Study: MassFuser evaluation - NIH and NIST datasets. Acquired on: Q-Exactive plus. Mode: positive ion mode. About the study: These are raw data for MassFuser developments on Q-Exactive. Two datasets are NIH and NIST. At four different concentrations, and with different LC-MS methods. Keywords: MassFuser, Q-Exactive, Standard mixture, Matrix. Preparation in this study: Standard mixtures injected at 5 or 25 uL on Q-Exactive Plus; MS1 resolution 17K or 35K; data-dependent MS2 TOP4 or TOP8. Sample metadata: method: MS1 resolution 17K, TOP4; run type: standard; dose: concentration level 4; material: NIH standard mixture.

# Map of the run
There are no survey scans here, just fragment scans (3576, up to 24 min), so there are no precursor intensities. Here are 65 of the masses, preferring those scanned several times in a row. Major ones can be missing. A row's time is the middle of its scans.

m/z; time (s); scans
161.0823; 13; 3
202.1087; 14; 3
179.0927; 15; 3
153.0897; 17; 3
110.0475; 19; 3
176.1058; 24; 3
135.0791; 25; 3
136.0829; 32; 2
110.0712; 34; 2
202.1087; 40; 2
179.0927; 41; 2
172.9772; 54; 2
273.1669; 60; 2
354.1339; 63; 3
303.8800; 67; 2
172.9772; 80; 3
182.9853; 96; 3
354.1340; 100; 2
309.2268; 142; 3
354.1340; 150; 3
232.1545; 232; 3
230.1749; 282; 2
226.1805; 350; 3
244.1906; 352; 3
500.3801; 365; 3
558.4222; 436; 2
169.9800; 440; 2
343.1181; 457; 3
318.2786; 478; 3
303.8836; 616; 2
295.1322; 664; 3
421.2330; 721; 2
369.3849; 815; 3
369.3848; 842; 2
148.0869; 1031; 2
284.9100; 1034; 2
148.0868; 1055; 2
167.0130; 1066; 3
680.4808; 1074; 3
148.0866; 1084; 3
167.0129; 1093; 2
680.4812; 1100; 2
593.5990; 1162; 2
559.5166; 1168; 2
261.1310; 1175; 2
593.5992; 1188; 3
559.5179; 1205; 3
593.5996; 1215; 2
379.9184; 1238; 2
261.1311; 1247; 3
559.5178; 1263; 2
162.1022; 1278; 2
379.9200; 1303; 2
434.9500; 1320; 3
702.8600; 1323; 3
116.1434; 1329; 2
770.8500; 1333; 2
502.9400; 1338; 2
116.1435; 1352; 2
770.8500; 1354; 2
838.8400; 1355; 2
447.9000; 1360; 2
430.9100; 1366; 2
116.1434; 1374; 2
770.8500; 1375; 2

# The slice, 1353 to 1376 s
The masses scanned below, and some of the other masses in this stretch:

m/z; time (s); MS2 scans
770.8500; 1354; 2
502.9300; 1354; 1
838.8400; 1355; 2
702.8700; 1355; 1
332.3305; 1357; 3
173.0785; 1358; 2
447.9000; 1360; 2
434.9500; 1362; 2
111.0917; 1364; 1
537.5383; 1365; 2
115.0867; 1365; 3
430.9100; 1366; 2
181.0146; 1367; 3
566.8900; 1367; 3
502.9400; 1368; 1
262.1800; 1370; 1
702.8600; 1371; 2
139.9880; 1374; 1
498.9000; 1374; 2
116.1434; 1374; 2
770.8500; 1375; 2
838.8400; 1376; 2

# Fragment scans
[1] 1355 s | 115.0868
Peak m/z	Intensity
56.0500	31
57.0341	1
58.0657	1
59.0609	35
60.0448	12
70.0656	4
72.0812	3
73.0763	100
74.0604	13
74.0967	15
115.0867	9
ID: C5H11N2O+; most likely C5H10N2O as [M+H]+. No structure assigned.
Fragment ions:
- 115.0867 C5H11N2O+ (precursor)
- 74.0604 C3H8NO+ loss of C2H3N
- 73.0763 C3H9N2+ loss of C2H2O
- 60.0448 C2H6NO+ loss of C3H5N
- 59.0609 C2H7N2+ loss of C3H4O
- 56.0500 C3H6N+ loss of C2H5NO
Candidates for C5H10N2O [M+H]+, with the chance of each:
- 12% N-(1-aminopropylidene)acetamide, CCC(N)=NC(C)=O
- 5% N-ethanimidoyl-N-methylacetamide, CC(=N)N(C)C(C)=O
- 83% something else

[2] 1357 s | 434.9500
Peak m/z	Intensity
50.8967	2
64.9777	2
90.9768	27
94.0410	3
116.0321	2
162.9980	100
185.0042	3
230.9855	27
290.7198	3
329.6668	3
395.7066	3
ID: Reads as inorganic or metal-containing ion.

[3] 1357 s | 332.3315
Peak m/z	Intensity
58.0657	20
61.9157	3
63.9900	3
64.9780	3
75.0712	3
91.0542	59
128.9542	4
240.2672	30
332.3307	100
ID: Not annotated.

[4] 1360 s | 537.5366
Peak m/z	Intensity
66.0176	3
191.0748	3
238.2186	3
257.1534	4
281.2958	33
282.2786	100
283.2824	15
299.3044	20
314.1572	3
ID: [M+H]+ of C34H68N2O2; a weak lead is N-[2-(hexadecanoylamino)ethyl]hexadecanamide, CCCCCCCCCCCCCCCC(=O)NCCNC(=O)CCCCCCCCCCCCCCC or something close to it. Class: Fatty Acyls.
Fragment ions:
- 299.3044 C18H39N2O+
- 282.2786 C18H36NO+
- 281.2958 C18H37N2+

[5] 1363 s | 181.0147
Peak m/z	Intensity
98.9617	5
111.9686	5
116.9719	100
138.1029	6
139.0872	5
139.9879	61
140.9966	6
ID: Reads as inorganic or metal-containing ion.

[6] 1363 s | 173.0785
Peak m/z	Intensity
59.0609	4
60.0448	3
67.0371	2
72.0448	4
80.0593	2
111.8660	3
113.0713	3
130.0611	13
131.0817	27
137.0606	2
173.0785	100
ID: No annotation.

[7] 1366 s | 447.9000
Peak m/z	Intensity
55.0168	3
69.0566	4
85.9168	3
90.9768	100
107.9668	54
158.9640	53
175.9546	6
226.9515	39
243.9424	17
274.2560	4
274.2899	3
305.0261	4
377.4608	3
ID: Reads as inorganic or metal-containing ion.

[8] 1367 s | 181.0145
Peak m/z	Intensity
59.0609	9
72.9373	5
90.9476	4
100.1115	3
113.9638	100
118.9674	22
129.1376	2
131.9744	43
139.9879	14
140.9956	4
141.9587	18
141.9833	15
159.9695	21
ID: Reads as inorganic or metal-containing ion.

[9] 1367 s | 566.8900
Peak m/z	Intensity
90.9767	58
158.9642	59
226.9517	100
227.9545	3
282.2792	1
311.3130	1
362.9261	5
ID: Reads as salt cluster ion.

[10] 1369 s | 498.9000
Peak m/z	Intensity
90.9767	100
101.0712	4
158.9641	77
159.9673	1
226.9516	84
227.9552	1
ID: Reads as salt cluster ion.

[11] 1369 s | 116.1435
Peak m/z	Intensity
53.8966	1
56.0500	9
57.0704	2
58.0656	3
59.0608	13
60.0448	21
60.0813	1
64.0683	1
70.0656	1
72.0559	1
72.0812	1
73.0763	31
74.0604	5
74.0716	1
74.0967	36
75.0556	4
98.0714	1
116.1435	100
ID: C7H18N+; most likely C7H17N as [M+H]+. No structure assigned.

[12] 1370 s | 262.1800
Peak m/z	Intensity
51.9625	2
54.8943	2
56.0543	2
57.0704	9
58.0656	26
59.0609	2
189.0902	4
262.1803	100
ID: Ion formula C16H24NO2+; adduct and structure open. This scan alone may not settle the call.
Fragment ions:
- 262.1803 C16H24NO2+ (precursor)
- 189.0902 C12H13O2+ loss of C4H11N
- 58.0656 C3H8N+
- 57.0704 C4H9+

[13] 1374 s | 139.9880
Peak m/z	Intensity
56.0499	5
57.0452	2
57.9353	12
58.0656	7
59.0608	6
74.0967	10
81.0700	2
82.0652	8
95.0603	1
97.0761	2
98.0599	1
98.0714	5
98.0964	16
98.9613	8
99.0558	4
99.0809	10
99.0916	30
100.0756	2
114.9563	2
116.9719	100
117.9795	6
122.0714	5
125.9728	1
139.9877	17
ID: Probably not a sample metabolite as such: nickel adduct ion, NiC4H6N2+.

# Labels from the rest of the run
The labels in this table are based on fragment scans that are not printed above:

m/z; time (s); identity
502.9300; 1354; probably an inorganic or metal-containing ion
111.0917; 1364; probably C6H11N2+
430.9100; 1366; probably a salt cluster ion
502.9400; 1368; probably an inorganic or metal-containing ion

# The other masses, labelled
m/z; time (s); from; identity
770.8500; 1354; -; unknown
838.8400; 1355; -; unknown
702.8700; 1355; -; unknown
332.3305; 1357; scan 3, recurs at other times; unknown (perhaps background, or a peak's tail)
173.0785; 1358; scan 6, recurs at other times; unknown (perhaps background, or a peak's tail)
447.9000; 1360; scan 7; probably an inorganic or metal-containing ion
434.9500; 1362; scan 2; probably an inorganic or metal-containing ion
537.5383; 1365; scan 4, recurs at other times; tentatively N-[2-(hexadecanoylamino)ethyl]hexadecanamide or an isomer, C34H68N2O2 [M+H]+, usually a lab contaminant (perhaps background, or a peak's tail)
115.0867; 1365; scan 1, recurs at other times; probably C5H10N2O [M+H]+ (perhaps background, or a peak's tail)
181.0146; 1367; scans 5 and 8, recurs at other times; probably an inorganic or metal-containing ion (perhaps background, or a peak's tail)
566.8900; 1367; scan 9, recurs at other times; probably a salt cluster ion (perhaps background, or a peak's tail)
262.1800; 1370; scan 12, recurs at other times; probably C16H24NO2+ (perhaps background, or a peak's tail)
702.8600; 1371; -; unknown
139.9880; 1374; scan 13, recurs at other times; probably a nickel adduct ion (perhaps background, or a peak's tail)
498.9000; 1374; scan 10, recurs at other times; probably a salt cluster ion (perhaps background, or a peak's tail)
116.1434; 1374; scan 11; probably C7H17N [M+H]+
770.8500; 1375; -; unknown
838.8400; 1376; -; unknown